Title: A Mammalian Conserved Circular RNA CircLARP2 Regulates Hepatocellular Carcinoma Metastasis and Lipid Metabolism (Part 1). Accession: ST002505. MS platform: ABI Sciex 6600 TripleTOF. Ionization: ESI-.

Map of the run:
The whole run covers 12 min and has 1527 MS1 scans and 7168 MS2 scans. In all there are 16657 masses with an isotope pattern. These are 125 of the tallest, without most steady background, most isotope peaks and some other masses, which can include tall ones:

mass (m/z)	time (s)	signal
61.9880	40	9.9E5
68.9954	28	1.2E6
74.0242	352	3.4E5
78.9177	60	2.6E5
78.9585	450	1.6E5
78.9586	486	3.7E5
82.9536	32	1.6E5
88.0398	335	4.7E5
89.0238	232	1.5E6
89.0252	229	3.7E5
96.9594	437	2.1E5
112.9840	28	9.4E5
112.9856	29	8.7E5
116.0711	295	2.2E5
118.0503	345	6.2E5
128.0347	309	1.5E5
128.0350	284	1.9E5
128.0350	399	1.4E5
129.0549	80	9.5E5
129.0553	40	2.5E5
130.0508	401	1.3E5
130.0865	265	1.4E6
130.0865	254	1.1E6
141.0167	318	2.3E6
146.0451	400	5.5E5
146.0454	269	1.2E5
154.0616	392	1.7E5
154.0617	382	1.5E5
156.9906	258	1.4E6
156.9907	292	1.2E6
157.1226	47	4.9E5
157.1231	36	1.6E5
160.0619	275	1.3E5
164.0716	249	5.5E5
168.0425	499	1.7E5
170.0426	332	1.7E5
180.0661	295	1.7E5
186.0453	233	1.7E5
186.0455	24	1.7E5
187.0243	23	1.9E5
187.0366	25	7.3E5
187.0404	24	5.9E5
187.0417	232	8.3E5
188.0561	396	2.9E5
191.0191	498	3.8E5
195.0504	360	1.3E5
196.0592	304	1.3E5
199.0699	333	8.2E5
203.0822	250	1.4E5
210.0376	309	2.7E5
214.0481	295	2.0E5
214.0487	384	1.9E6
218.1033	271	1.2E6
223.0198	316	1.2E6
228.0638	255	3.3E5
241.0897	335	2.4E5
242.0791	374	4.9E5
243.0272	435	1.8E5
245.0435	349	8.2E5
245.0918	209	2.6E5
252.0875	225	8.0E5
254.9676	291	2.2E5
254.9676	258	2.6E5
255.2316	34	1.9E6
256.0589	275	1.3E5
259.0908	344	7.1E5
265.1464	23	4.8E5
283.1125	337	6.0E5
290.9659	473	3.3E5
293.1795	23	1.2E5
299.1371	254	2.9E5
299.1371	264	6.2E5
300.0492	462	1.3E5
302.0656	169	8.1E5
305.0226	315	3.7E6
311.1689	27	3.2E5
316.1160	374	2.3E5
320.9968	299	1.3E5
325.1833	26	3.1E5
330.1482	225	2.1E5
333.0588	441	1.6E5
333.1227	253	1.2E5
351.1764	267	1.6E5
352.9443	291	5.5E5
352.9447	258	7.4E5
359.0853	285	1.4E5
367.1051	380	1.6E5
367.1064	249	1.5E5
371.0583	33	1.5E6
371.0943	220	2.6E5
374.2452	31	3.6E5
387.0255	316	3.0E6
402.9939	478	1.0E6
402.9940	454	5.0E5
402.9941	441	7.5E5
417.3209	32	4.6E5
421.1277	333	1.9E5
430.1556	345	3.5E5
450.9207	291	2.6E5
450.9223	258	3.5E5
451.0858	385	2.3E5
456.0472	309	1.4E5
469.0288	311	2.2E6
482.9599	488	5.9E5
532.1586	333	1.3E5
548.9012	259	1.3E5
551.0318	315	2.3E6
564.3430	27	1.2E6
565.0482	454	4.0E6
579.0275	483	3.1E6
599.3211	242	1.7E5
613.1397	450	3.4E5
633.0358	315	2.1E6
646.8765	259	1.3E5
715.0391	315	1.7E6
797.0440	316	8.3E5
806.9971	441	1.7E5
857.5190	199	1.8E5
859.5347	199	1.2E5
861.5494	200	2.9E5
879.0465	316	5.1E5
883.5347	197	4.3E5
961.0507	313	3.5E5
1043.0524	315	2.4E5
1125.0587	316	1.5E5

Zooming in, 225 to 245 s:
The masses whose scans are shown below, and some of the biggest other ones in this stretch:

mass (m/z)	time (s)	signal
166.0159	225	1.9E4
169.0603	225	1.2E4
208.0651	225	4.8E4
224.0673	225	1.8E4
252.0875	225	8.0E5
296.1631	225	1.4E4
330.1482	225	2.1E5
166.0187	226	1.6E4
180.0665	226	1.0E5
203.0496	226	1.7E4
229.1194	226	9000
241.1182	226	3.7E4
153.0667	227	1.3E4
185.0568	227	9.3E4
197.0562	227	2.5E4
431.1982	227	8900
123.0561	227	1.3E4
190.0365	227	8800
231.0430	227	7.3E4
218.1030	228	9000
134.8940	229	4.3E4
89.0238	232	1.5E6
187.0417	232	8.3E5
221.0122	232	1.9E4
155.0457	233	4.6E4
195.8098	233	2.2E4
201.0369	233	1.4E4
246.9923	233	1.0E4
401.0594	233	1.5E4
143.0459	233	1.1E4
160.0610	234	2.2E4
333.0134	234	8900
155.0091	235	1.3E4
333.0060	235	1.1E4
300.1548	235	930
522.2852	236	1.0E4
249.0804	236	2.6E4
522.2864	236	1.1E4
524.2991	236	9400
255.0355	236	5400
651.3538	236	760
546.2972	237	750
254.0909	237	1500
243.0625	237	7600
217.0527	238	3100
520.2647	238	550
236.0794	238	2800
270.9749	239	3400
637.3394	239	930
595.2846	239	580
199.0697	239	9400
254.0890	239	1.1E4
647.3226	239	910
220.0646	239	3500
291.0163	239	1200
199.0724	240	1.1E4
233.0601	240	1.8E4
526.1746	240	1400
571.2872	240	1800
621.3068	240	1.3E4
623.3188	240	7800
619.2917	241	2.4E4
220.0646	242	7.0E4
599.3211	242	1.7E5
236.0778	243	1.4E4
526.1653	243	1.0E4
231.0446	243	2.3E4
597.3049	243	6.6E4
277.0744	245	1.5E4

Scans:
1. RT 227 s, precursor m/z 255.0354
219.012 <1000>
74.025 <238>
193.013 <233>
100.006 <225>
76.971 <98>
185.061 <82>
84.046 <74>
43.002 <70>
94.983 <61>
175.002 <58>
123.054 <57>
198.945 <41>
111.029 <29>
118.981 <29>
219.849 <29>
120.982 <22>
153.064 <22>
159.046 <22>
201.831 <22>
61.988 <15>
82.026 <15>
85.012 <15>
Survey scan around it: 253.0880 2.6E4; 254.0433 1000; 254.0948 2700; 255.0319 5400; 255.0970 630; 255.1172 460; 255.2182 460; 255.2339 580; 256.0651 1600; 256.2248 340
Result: Losses from the precursor: 2 H2O to 219.012. Fragments with one fitting formula: 74.025 C2H4NO2-. Possible markers: 74.025 (glycinate).

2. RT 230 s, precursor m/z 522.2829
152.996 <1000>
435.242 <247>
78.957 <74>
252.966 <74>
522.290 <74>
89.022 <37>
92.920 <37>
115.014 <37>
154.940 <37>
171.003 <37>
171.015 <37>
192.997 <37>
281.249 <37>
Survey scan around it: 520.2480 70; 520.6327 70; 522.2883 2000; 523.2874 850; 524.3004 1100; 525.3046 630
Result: [M-H]- of C24H46NO9P. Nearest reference: LPS 18:1; the fit is partial.

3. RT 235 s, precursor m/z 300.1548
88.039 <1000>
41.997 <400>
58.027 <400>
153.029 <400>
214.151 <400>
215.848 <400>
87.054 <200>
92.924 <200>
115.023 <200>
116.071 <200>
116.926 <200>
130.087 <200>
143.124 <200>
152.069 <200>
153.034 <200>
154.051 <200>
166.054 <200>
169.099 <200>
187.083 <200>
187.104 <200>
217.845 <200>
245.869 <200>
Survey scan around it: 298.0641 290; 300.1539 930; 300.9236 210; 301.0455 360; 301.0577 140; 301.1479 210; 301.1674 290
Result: Tentative composition C13H22N3O5-. This scan alone may not settle the call.

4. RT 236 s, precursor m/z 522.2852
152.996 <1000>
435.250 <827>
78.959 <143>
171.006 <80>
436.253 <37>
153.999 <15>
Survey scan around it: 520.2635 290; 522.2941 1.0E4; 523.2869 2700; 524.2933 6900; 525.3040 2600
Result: Lipid LPS 18:1 (C24H46NO9P, [M-H]-), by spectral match.

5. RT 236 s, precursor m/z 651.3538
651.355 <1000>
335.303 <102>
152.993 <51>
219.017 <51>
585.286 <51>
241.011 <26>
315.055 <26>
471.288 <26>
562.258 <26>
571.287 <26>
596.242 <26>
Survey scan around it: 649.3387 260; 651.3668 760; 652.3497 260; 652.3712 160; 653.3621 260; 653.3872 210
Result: Losses from the precursor: C6H12O6 to 471.288. Tentative composition C31H56O12P-.

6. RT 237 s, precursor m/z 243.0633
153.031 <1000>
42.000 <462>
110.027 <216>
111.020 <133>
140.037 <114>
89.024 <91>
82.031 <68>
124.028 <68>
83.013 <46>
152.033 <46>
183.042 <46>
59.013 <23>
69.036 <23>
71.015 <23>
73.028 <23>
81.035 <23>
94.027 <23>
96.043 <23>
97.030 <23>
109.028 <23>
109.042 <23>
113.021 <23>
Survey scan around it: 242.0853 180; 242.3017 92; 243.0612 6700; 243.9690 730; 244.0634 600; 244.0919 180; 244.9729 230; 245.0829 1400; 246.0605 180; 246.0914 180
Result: Putatively Pseudouridine (C9H12N2O6, [M-H]-): O=c1[nH]cc(C2OC(CO)C(O)C2O)c(=O)[nH]1

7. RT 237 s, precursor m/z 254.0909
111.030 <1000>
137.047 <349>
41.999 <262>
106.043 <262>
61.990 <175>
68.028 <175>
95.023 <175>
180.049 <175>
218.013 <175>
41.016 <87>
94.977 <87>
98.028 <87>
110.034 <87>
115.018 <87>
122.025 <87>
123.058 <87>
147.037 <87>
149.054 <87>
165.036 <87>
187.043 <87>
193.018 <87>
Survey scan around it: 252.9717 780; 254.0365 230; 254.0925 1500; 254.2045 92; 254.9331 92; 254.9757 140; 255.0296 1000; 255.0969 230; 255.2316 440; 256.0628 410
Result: Tentative composition C9H12N5O4-. This scan alone may not settle the call. Estimated probability 0.83.

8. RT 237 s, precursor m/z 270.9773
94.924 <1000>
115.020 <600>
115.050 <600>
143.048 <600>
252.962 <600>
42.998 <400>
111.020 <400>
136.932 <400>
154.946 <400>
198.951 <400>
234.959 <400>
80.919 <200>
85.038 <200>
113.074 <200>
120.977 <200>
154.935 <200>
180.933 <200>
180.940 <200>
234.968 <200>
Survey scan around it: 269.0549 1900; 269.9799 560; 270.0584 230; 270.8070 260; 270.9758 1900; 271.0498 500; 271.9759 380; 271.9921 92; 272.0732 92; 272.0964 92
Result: Reads as inorganic or metal-containing ion. Estimated probability 0.65.

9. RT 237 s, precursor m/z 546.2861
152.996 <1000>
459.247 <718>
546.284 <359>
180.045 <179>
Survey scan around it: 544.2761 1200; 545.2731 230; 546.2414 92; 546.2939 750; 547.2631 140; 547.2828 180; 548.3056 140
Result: Tentatively the lipid LPS 18:0 (C24H48NO9P, [M+Na-2H]-). This ion alone may not settle the call. Estimated probability 0.68.

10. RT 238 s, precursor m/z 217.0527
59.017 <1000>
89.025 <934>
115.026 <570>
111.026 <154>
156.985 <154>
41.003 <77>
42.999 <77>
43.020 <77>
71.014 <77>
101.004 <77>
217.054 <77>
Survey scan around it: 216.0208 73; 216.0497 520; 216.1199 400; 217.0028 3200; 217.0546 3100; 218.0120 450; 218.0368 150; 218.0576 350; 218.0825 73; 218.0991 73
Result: Fragments with one fitting formula: 71.014 C3H3O2-, 43.020 C2H3O-, 41.003 C2HO-. The spectrum may be mixed.

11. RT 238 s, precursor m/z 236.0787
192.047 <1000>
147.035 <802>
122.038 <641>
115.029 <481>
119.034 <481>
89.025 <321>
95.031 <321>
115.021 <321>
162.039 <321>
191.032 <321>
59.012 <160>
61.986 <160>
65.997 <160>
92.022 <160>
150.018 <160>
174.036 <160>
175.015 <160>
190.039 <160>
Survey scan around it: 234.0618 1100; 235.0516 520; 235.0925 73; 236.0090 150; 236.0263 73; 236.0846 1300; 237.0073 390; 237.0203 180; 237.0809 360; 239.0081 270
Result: Composition C9H10N5O3-; not identified further. Some main peaks are unassigned, so the spectrum may be mixed.

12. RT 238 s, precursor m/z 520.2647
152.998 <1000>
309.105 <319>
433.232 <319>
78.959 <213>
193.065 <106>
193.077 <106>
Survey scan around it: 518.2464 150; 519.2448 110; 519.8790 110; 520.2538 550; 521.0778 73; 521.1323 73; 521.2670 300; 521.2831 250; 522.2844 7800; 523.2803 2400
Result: Ion C24H43NO9P-, likely [M-H]- of C24H44NO9P; structure open. Estimated probability 0.96.

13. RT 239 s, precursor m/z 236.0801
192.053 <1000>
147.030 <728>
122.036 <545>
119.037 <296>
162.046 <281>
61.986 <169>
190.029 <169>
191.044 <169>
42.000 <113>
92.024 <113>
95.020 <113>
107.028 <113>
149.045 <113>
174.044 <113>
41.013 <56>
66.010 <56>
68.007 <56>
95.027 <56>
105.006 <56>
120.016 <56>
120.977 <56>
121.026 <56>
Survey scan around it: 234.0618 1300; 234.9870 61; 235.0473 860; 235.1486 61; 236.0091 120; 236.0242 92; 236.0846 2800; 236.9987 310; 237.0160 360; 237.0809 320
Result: Composition C9H10N5O3-; not identified further. Estimated probability 0.91.

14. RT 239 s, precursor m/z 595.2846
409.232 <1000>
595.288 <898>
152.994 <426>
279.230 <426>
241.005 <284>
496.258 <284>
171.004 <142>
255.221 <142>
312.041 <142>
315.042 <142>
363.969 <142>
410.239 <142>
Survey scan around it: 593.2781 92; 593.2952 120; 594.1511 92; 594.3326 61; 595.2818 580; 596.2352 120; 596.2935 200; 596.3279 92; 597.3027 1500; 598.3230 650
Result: Probably LPI 18:2, C27H49O12P, as [M-H]-. This scan alone may not settle the call. Estimated probability 0.71.

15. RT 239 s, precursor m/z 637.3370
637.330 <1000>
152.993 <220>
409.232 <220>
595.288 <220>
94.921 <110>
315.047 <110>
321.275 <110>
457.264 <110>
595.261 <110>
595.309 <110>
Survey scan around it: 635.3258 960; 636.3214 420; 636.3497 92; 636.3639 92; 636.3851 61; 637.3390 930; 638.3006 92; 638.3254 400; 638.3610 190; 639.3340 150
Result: Losses from the precursor: C3H6 to 595.288. Composition C30H54O12P-; not identified further. This scan alone may not settle the call.

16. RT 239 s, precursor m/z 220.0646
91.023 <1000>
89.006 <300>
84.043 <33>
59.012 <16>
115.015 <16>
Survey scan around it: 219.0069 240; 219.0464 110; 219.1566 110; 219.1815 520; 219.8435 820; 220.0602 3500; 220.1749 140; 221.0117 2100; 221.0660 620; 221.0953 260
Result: Ion C8H14NO4S-, likely [M-H]- of C8H15NO4S; structure open. Estimated probability 1.00.
Ranked candidates for C8H15NO4S [M-H]-: N-Acetyl-S- (3-hydroxypropyl)-cysteine, CC(=O)NC(CSCCCO)C(=O)O: 0.45 | N-Acetyl-S-(2-hydroxypropyl)-cysteine, CC(=O)NC(CSCC(C)O)C(=O)O: 0.19 | something else: 0.36

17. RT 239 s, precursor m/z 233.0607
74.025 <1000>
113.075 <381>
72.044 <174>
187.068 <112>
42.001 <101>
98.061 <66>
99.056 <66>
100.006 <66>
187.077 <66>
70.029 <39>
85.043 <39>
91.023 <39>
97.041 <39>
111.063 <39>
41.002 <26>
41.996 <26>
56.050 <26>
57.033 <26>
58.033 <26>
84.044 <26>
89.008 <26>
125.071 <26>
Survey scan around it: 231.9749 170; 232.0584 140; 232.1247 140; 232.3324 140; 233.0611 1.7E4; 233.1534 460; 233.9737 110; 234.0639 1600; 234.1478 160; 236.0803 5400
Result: Ion C8H13N2O4S-, likely [M-H]- of C8H14N2O4S; structure open. Estimated probability 0.91. Likely class: Carboxylic acids and derivatives.

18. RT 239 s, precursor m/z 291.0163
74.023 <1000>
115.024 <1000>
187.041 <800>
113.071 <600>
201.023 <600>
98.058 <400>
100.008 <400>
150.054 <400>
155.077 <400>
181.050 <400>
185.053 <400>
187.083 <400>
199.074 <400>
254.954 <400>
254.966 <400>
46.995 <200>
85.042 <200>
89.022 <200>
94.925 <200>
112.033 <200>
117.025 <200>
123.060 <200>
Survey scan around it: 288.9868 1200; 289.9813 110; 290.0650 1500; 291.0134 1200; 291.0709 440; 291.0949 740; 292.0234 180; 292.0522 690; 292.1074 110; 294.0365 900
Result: Fragments with one fitting formula: 85.042 C3H5N2O-, 74.023 C2H4NO2-. Possible markers: 74.023 (glycinate). The spectrum may be mixed.

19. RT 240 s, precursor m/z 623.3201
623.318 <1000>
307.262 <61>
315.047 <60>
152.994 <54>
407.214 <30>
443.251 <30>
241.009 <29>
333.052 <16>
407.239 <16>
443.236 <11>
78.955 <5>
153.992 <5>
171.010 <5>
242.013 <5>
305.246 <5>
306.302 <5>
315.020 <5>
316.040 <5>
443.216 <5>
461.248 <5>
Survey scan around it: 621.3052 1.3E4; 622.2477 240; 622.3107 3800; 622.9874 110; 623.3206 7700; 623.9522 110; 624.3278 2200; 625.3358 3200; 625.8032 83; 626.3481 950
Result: [M-H]- of LPI 20:2, C29H53O12P (rule-based lipid annotation). The chain is known only by its carbons and double bonds.

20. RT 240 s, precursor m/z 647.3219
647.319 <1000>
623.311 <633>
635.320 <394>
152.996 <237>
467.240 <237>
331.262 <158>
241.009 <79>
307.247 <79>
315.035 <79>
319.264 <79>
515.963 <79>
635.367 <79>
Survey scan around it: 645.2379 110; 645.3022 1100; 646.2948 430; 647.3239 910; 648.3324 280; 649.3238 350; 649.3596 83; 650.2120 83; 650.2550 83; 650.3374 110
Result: LPI 22:4, C31H53O12P, [M-H]-; lysophosphatidylinositol by its class-specific fragments.

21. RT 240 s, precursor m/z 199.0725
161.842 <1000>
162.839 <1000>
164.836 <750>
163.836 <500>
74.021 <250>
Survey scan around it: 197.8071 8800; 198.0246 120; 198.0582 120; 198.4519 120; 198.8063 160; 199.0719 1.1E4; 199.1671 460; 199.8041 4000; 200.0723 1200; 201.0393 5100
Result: Tentative composition C8H11N2O4-. This spectrum alone may not be enough to confirm it. Some main peaks are unassigned, so the spectrum may be mixed.

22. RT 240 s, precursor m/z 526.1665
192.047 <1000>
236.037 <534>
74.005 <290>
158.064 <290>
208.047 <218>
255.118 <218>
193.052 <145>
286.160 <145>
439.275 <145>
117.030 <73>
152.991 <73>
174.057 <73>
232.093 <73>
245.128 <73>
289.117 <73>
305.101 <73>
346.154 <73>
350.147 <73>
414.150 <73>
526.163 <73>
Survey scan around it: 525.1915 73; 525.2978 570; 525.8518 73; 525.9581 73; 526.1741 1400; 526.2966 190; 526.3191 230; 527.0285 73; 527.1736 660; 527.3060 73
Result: [M-H]- of C26H29N3O7S; a weak lead is CC1(C)SC(C(NC(=O)Cc2ccccc2)C(=O)O)N(C(=O)CNC(=O)Cc2ccccc2)C1C(=O)O or something close to it. Estimated probability 0.50. Likely class: Peptidomimetics.
Ranked candidates for C26H29N3O7S [M-H]-: CC1(C)SC(C(NC(=O)Cc2ccccc2)C(=O)O)N(C(=O)CNC(=O)Cc2ccccc2)C1C(=O)O: 0.26 | something else: 0.74

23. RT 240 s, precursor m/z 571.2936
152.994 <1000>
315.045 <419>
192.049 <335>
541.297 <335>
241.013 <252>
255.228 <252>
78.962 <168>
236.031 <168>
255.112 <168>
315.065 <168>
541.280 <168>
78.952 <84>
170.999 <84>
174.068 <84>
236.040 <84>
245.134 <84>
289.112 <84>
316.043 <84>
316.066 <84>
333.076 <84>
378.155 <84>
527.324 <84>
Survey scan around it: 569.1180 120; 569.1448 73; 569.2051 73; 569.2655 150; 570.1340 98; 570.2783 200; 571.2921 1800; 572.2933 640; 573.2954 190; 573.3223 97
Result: Losses from the precursor: CH2O to 541.280. Tentatively the lipid LPI 16:0 (C25H49O12P, [M-H]-).

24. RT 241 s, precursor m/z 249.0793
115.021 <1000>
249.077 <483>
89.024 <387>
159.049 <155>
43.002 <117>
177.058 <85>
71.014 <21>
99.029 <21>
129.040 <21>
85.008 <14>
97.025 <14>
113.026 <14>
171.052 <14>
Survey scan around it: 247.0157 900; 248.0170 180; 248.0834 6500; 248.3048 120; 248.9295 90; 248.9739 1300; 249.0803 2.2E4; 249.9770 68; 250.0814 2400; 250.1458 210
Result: Fragments with one fitting formula: 89.024 C3H5O3-. Possible markers: 89.024 (lactate). Tentative formulas, best first: C10H17O5S-, score 0.47.

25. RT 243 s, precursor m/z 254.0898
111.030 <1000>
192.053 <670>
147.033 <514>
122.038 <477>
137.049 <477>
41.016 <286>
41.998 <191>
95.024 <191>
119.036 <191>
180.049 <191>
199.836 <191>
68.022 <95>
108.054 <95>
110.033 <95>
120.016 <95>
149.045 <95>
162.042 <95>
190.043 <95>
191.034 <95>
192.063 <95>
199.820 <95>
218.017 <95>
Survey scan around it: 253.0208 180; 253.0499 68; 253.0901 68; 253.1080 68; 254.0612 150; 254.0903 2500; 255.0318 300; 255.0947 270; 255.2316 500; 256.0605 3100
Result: Composition C9H12N5O4-; not identified further. Estimated probability 0.94.

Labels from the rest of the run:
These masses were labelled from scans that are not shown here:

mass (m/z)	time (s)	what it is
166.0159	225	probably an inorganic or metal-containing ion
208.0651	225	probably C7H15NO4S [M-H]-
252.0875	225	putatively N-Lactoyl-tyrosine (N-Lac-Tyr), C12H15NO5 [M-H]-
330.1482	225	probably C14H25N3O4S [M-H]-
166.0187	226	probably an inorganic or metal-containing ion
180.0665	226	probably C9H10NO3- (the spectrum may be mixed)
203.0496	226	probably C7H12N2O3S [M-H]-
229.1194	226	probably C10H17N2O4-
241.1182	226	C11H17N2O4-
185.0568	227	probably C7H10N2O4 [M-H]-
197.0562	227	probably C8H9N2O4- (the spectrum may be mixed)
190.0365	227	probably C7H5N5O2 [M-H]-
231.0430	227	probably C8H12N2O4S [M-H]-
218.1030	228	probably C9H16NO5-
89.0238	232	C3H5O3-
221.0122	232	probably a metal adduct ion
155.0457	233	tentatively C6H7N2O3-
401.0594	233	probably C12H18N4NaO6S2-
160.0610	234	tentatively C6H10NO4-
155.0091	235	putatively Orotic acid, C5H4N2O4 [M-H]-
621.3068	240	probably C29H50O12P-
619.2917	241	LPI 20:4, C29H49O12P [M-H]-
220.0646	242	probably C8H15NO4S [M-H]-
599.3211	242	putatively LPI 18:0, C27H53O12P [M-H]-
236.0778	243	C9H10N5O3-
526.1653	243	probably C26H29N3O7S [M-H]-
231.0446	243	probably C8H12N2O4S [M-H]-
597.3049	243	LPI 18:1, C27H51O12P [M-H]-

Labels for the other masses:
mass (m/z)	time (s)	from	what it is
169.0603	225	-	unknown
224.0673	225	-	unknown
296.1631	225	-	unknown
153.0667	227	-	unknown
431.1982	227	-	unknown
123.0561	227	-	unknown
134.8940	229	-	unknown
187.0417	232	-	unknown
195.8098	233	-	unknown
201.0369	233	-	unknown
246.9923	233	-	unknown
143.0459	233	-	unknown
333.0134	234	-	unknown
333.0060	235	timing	probably [2M+Na-2H]- of the molecule that gives 155.0091 (putatively Orotic acid)
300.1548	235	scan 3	tentatively C13H22N3O5-
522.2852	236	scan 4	putatively LPS 18:1, C24H46NO9P [M-H]-
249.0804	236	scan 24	unknown
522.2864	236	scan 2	tentatively LPS 18:1 or an isomer, C24H46NO9P [M-H]-
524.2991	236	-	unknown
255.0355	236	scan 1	unknown
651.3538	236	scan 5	tentatively C31H56O12P-
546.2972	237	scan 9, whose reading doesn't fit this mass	unknown
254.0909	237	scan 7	tentatively C9H12N5O4-
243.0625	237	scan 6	putatively Pseudouridine, C9H12N2O6 [M-H]-
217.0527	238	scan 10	unknown
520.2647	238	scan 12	probably C24H44NO9P [M-H]-
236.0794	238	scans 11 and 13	probably C9H10N5O3- (the spectrum may be mixed)
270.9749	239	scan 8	probably an inorganic or metal-containing ion
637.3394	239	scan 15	probably C30H54O12P-
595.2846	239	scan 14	likely LPI 18:2, C27H49O12P [M-H]-
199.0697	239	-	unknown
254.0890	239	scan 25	C9H12N5O4-
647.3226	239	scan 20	LPI 22:4, C31H53O12P [M-H]-
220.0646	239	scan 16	probably C8H15NO4S [M-H]-
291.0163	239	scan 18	unknown
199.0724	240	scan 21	tentatively C8H11N2O4- (the spectrum may be mixed)
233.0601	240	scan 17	probably C8H14N2O4S [M-H]-
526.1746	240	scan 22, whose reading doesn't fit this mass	unknown
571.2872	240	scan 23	tentatively LPI 16:0, C25H49O12P [M-H]-
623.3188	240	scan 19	LPI 20:2, C29H53O12P [M-H]-
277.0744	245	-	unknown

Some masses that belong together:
- At 235 s, 2 masses probably come from one molecule, putatively Orotic acid (C5H4N2O4): 155.0091 [M-H]- and 333.0060 [2M+Na-2H]-.